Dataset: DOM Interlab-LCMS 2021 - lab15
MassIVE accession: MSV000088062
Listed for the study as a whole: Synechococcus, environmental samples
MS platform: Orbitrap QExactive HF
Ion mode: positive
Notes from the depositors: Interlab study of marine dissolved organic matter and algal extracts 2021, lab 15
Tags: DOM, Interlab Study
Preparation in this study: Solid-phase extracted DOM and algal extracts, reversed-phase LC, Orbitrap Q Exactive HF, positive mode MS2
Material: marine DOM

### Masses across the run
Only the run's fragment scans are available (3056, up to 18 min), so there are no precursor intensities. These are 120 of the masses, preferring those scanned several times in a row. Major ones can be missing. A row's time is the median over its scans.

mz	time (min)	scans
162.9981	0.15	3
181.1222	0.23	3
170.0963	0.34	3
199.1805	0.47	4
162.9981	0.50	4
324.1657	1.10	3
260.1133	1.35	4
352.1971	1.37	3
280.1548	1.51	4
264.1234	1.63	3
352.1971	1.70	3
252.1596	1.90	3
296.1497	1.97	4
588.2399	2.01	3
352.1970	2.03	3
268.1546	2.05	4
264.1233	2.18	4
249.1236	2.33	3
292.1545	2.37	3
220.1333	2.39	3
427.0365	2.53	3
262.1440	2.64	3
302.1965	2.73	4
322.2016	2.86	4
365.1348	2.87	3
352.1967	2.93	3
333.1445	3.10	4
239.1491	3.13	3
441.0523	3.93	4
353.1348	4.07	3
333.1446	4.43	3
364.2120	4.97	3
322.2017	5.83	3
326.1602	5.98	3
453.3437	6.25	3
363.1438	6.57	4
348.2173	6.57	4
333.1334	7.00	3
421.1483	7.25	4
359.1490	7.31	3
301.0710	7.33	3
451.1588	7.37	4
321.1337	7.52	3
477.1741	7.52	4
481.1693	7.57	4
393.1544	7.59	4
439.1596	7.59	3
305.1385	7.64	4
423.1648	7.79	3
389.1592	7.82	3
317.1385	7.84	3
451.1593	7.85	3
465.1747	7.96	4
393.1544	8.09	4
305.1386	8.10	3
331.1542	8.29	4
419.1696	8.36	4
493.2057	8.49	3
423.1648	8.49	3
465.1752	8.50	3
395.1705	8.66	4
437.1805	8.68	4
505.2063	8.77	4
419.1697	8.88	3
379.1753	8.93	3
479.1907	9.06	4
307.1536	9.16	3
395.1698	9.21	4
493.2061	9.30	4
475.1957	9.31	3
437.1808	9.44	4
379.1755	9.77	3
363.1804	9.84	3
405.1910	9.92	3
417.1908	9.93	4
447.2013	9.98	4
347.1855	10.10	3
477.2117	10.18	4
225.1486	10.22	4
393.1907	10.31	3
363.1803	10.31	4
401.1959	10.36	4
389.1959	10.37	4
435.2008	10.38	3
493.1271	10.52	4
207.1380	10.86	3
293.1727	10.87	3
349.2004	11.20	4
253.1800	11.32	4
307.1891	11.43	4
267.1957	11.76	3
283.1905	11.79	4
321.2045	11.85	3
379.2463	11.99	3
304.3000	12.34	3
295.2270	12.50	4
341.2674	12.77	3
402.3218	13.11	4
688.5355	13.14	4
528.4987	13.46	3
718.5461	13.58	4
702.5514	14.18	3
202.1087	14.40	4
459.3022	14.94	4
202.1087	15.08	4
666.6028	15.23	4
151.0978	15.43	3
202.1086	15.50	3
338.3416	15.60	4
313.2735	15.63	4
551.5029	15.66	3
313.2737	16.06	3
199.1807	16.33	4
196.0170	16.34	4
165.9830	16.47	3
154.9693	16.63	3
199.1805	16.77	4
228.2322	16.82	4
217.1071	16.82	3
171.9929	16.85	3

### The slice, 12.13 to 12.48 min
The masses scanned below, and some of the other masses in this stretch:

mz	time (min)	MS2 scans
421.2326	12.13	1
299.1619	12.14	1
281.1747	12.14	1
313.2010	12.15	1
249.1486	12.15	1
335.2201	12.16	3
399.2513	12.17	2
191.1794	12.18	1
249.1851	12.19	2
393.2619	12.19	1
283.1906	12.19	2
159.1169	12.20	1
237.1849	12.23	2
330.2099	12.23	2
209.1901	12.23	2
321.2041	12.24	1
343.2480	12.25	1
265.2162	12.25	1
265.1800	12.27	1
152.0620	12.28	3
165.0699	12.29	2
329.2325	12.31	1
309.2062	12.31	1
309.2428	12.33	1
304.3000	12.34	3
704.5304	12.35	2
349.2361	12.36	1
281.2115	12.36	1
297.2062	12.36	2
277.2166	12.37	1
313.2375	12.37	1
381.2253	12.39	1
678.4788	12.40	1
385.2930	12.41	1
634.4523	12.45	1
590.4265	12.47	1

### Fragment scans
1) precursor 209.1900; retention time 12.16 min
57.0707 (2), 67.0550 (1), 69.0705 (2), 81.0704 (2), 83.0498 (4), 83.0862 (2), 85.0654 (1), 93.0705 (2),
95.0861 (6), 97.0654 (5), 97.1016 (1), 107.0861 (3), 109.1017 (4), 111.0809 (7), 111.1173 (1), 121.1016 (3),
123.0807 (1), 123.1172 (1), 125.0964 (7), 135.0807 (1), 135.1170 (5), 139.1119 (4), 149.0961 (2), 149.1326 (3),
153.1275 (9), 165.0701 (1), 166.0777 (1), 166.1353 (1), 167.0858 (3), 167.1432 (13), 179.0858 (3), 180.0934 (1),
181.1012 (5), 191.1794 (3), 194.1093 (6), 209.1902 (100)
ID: Composition C14H25O+; not identified further.
Annotated peaks:
- m/z 209.1902 C14H25O+ (precursor)
- m/z 191.1794 C14H23+ loss of H2O
- m/z 167.1432 C11H19O+ loss of C3H6
- m/z 153.1275 C10H17O+ loss of C4H8
- m/z 149.1326 C11H17+ loss of C3H8O
- m/z 139.1119 C9H15O+ loss of C5H10
- m/z 135.1170 C10H15+ loss of C4H10O
- m/z 125.0964 C8H13O+ loss of C6H12
- m/z 123.1172 C9H15+ loss of C5H10O
- m/z 123.0807 C8H11O+ loss of C6H14
- m/z 121.1016 C9H13+ loss of C5H12O
- m/z 111.1173 C8H15+ loss of C6H10O
- m/z 111.0809 C7H11O+ loss of C7H14
- m/z 109.1017 C8H13+ loss of C6H12O
- m/z 107.0861 C8H11+ loss of C6H14O
- m/z 97.1016 C7H13+ loss of C7H12O
- m/z 97.0654 C6H9O+ loss of C8H16
- m/z 95.0861 C7H11+ loss of C7H14O
- m/z 93.0705 C7H9+ loss of C7H16O
- m/z 85.0654 C5H9O+ loss of C9H16
- m/z 83.0862 C6H11+ loss of C8H14O
- m/z 83.0498 C5H7O+ loss of C9H18
- m/z 81.0704 C6H9+ loss of C8H16O
- m/z 69.0705 C5H9+ loss of C9H16O
- m/z 67.0550 C5H7+ loss of C9H18O
- m/z 57.0707 C4H9+ loss of C10H16O

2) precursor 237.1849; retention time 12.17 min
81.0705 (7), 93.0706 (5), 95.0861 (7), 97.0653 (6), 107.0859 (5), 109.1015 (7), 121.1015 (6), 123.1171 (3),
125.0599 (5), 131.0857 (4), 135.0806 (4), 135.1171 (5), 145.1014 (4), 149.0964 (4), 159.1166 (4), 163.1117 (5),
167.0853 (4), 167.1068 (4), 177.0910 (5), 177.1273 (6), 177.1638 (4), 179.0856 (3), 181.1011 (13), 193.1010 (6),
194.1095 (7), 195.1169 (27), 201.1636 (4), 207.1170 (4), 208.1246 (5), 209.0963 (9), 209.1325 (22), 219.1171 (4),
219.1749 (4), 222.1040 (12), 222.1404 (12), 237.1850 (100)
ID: C15H25O2+; most likely C15H24O2 as [M+H]+. No structure assigned.

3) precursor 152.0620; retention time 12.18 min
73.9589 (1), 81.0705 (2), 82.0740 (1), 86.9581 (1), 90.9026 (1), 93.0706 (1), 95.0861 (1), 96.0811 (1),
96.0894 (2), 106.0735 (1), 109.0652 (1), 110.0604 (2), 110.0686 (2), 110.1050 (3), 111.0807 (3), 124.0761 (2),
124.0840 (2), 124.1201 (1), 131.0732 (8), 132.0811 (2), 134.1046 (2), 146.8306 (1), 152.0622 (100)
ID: No formula scored well. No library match.

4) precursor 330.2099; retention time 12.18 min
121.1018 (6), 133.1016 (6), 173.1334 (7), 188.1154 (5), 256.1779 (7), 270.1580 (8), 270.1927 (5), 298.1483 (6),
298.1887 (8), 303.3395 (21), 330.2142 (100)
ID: Fragments with one fitting formula: 121.1018 C9H13+. No formula scored well. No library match.

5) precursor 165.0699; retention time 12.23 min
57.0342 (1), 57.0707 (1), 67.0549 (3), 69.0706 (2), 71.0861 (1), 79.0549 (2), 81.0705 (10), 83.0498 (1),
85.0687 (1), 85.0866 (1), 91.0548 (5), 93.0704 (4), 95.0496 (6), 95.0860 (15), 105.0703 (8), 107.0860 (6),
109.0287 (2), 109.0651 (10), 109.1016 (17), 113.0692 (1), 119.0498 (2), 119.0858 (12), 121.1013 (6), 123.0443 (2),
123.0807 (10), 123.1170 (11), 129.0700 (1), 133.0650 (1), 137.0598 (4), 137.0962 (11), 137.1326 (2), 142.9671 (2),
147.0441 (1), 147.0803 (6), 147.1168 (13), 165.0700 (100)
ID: Fragments with one fitting formula: 91.0548 C7H7+, 71.0861 C5H11+, 69.0706 C5H9+. Possible markers: 91.0548 (benzyl or tropylium). No formula scored well. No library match.

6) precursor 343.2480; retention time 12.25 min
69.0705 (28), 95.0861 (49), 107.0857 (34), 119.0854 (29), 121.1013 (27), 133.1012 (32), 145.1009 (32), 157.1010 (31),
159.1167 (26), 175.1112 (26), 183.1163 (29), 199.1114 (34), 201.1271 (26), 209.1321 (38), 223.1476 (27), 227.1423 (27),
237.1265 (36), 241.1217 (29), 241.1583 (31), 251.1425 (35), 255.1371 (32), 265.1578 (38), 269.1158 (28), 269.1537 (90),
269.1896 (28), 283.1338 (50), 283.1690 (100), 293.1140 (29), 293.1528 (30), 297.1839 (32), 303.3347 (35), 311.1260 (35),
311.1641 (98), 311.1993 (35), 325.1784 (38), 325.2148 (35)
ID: Fragments with one fitting formula: 133.1012 C10H13+, 121.1013 C9H13+, 119.0854 C9H11+, 107.0857 C8H11+, 95.0861 C7H11+, 69.0705 C5H9+. No formula scored well. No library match.

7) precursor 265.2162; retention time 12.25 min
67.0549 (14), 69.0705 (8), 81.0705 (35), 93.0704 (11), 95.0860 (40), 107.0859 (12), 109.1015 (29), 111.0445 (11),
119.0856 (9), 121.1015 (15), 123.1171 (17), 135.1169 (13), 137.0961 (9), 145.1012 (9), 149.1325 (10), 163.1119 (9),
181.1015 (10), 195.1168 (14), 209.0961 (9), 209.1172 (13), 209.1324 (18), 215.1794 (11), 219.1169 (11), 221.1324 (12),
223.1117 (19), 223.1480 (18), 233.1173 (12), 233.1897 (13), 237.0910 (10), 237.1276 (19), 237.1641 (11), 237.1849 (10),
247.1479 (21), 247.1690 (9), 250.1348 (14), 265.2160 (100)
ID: Composition C17H29O2+; not identified further.
Annotated peaks:
- m/z 265.2160 C17H29O2+ (precursor)
- m/z 237.1849 C15H25O2+ loss of C2H4
- m/z 215.1794 C16H23+
- m/z 163.1119 C11H15O+ loss of C6H14O
- m/z 149.1325 C11H17+ loss of C6H12O2
- m/z 145.1012 C11H13+
- m/z 137.0961 C9H13O+ loss of C8H16O
- m/z 135.1169 C10H15+ loss of C7H14O2
- m/z 123.1171 C9H15+ loss of C8H14O2
- m/z 121.1015 C9H13+ loss of C8H16O2
- m/z 119.0856 C9H11+ loss of C8H18O2
- m/z 111.0445 C6H7O2+ loss of C11H22
- m/z 109.1015 C8H13+ loss of C9H16O2
- m/z 107.0859 C8H11+ loss of C9H18O2
- m/z 95.0860 C7H11+ loss of C10H18O2
- m/z 93.0704 C7H9+ loss of C10H20O2
- m/z 81.0705 C6H9+ loss of C11H20O2
- m/z 69.0705 C5H9+ loss of C12H20O2
- m/z 67.0549 C5H7+ loss of C12H22O2

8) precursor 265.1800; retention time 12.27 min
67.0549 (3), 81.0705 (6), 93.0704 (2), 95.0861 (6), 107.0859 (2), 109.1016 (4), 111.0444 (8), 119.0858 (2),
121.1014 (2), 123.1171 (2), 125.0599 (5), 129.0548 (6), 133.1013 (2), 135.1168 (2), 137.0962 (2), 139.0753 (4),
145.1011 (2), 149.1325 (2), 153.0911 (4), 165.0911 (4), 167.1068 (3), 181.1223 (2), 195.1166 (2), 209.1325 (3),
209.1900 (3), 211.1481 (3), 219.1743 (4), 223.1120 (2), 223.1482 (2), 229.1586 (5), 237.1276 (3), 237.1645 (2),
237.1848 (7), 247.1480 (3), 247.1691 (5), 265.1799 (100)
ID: Tentative composition C16H25O3+.
Annotated peaks:
- m/z 265.1799 C16H25O3+ (precursor)
- m/z 237.1848 C15H25O2+ loss of CO
- m/z 229.1586 C16H21O+ loss of 2 H2O
- m/z 219.1743 C15H23O+ loss of CH2O2
- m/z 211.1481 C16H19+ loss of 3 H2O
- m/z 209.1900 C14H25O+ loss of C2O2
- m/z 195.1166 C15H15+
- m/z 181.1223 C11H17O2+ loss of C5H8O
- m/z 167.1068 C10H15O2+ loss of C6H10O
- m/z 165.0911 C10H13O2+ loss of C6H12O
- m/z 153.0911 C9H13O2+ loss of C7H12O
- m/z 149.1325 C11H17+ loss of C5H8O3
- m/z 145.1011 C11H13+ loss of C5H12O3
- m/z 139.0753 C8H11O2+ loss of C8H14O
- m/z 137.0962 C9H13O+ loss of C7H12O2
- m/z 135.1168 C10H15+ loss of C6H10O3
- m/z 133.1013 C10H13+ loss of C6H12O3
- m/z 129.0548 C6H9O3+ loss of C10H16
- m/z 125.0599 C7H9O2+ loss of C9H16O
- m/z 123.1171 C9H15+ loss of C7H10O3
- m/z 121.1014 C9H13+ loss of C7H12O3
- m/z 119.0858 C9H11+ loss of C7H14O3
- m/z 111.0444 C6H7O2+ loss of C10H18O
- m/z 109.1016 C8H13+ loss of C8H12O3
- m/z 107.0859 C8H11+ loss of C8H14O3
- m/z 95.0861 C7H11+ loss of C9H14O3
- m/z 93.0704 C7H9+ loss of C9H16O3
- m/z 81.0705 C6H9+ loss of C10H16O3
- m/z 67.0549 C5H7+ loss of C11H18O3

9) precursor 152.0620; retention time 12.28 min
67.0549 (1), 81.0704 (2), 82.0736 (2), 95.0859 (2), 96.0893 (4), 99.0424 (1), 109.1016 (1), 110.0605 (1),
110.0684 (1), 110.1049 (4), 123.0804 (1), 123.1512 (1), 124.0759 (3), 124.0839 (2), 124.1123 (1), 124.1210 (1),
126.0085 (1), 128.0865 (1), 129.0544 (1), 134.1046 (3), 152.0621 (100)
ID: No formula scored well. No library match.

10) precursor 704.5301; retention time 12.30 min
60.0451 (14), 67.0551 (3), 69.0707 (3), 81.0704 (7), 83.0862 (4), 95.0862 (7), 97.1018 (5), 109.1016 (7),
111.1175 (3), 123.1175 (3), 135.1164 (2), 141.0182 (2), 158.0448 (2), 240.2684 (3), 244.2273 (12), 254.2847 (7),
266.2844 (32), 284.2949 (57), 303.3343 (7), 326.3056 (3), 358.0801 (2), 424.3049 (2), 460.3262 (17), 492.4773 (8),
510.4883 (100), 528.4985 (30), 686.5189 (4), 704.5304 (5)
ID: [M+H]+ of C38H73NO10; a weak lead is Alpha-Galactouronosylceramide II, CCCCCCCCCCCCCCCC(O)C(COC1OC(C(=O)O)C(O)C(O)C1O)NC(=O)C(O)CCCCCCCCCCCC or something close to it. Likely class: Sphingolipids.
Annotated peaks:
- m/z 704.5304 C38H74NO10+ (precursor)
- m/z 528.4985 C32H66NO4+ loss of C6H8O6
- m/z 510.4883 C32H64NO3+ loss of C6H10O7
- m/z 492.4773 C32H62NO2+
- m/z 284.2949 C18H38NO+
- m/z 266.2844 C18H36N+
- m/z 254.2847 C17H36N+
- m/z 244.2273 C14H30NO2+
- m/z 109.1016 C8H13+
- m/z 97.1018 C7H13+
- m/z 95.0862 C7H11+
- m/z 83.0862 C6H11+
- m/z 81.0704 C6H9+
- m/z 60.0451 C2H6NO+

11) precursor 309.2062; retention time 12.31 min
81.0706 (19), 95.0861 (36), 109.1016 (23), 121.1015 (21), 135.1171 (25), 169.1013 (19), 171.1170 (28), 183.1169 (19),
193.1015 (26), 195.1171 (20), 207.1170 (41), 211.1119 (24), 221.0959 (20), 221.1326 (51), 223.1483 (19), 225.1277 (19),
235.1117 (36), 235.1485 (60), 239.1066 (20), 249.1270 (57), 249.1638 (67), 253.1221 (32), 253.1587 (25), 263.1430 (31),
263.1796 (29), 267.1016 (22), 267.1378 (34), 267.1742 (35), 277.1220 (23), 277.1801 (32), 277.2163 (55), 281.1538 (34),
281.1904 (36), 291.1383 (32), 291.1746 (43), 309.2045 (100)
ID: Tentative composition C18H29O4+. This spectrum alone may not be enough to confirm it.

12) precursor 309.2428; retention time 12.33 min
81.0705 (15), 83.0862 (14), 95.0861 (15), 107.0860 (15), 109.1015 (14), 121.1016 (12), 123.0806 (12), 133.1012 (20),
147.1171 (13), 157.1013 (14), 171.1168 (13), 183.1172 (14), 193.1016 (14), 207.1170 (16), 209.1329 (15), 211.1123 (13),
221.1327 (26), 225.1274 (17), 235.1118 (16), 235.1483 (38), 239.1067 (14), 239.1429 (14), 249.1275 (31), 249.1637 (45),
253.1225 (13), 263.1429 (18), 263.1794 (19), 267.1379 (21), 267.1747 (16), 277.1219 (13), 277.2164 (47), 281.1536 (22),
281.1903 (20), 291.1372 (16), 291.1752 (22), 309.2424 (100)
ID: Tentative composition C19H33O3+.

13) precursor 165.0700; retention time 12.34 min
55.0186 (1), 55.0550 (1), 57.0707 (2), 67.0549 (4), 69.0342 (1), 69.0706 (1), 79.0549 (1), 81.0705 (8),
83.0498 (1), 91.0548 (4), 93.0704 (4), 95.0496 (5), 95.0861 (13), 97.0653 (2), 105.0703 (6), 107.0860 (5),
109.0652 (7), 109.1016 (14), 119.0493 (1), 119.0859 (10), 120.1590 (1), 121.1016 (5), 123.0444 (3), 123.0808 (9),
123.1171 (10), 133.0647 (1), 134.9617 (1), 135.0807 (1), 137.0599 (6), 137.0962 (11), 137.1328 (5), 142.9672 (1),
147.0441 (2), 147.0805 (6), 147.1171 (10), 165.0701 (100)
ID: Fragments with one fitting formula: 91.0548 C7H7+, 69.0706 C5H9+, 57.0707 C4H9+, 55.0550 C4H7+. Possible markers: 91.0548 (benzyl or tropylium). No formula scored well. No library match.

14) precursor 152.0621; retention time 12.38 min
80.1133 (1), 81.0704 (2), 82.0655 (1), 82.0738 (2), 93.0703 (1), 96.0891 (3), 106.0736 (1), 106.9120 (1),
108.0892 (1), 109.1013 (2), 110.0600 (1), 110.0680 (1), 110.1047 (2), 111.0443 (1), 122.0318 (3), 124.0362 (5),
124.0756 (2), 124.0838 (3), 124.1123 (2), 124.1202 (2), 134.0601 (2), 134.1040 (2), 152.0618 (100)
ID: No formula scored well. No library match.

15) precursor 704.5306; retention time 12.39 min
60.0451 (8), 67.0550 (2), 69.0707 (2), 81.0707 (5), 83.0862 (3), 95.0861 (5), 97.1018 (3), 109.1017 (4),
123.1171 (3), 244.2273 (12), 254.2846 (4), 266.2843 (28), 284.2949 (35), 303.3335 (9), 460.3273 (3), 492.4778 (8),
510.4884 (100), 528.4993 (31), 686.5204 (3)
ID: [M+H]+ of C38H73NO10; a weak lead is Alpha-Galactouronosylceramide II, CCCCCCCCCCCCCCCC(O)C(COC1OC(C(=O)O)C(O)C(O)C1O)NC(=O)C(O)CCCCCCCCCCCC or something close to it.
Annotated peaks:
- m/z 528.4993 C32H66NO4+ loss of C6H8O6
- m/z 510.4884 C32H64NO3+ loss of C6H10O7
- m/z 492.4778 C32H62NO2+
- m/z 284.2949 C18H38NO+
- m/z 266.2843 C18H36N+
- m/z 254.2846 C17H36N+
- m/z 244.2273 C14H30NO2+
- m/z 109.1017 C8H13+
- m/z 95.0861 C7H11+
- m/z 81.0707 C6H9+
- m/z 60.0451 C2H6NO+

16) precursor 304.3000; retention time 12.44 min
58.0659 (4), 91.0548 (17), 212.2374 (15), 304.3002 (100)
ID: Benzododecinium, CCCCCCCCCCCC[N+](C)(C)Cc1ccccc1 or a close isomer (C21H38N, [M]+).
Annotated peaks:
- m/z 304.3002 C21H38N+ (precursor)
- m/z 212.2374 C14H30N+ loss of C7H8
- m/z 91.0548 C7H7+
- m/z 58.0659 C3H8N+

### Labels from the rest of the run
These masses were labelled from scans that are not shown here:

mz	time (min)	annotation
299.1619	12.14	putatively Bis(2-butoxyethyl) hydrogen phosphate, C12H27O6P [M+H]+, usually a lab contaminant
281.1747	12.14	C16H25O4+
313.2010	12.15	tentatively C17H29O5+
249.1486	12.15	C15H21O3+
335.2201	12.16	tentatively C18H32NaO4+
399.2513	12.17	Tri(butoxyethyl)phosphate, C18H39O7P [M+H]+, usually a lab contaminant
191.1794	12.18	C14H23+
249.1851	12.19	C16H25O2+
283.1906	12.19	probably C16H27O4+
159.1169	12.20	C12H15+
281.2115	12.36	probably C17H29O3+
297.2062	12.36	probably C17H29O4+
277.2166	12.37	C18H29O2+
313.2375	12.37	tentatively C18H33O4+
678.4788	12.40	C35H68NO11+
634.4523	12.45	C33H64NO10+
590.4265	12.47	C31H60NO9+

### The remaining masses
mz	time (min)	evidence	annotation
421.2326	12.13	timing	probably [M+Na]+ of the molecule that gives 399.2513 (Tri(butoxyethyl)phosphate), usually a lab contaminant
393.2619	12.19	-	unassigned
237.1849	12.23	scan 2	probably C15H24O2 [M+H]+
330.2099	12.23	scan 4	unassigned
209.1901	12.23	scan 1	C14H25O+
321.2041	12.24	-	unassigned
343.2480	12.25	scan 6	unassigned
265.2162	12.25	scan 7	C17H29O2+
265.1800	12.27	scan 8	tentatively C16H25O3+
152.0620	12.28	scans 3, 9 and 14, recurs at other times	unassigned (perhaps background, or a peak's tail)
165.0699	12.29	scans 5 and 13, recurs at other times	unassigned (perhaps background, or a peak's tail)
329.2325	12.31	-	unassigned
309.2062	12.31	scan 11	tentatively C18H29O4+
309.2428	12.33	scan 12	tentatively C19H33O3+
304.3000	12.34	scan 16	Benzododecinium or an isomer, C21H38N [M]+, usually a lab contaminant
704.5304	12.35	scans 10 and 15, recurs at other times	tentatively Alpha-Galactouronosylceramide II or an isomer, C38H73NO10 [M+H]+ (perhaps background, or a peak's tail)
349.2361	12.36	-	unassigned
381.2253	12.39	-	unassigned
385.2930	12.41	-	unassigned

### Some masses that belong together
- At 12.17 min, 2 masses probably come from one molecule, Tri(butoxyethyl)phosphate (C18H39O7P), usually a lab contaminant: 399.2513 [M+H]+ and 421.2326 [M+Na]+.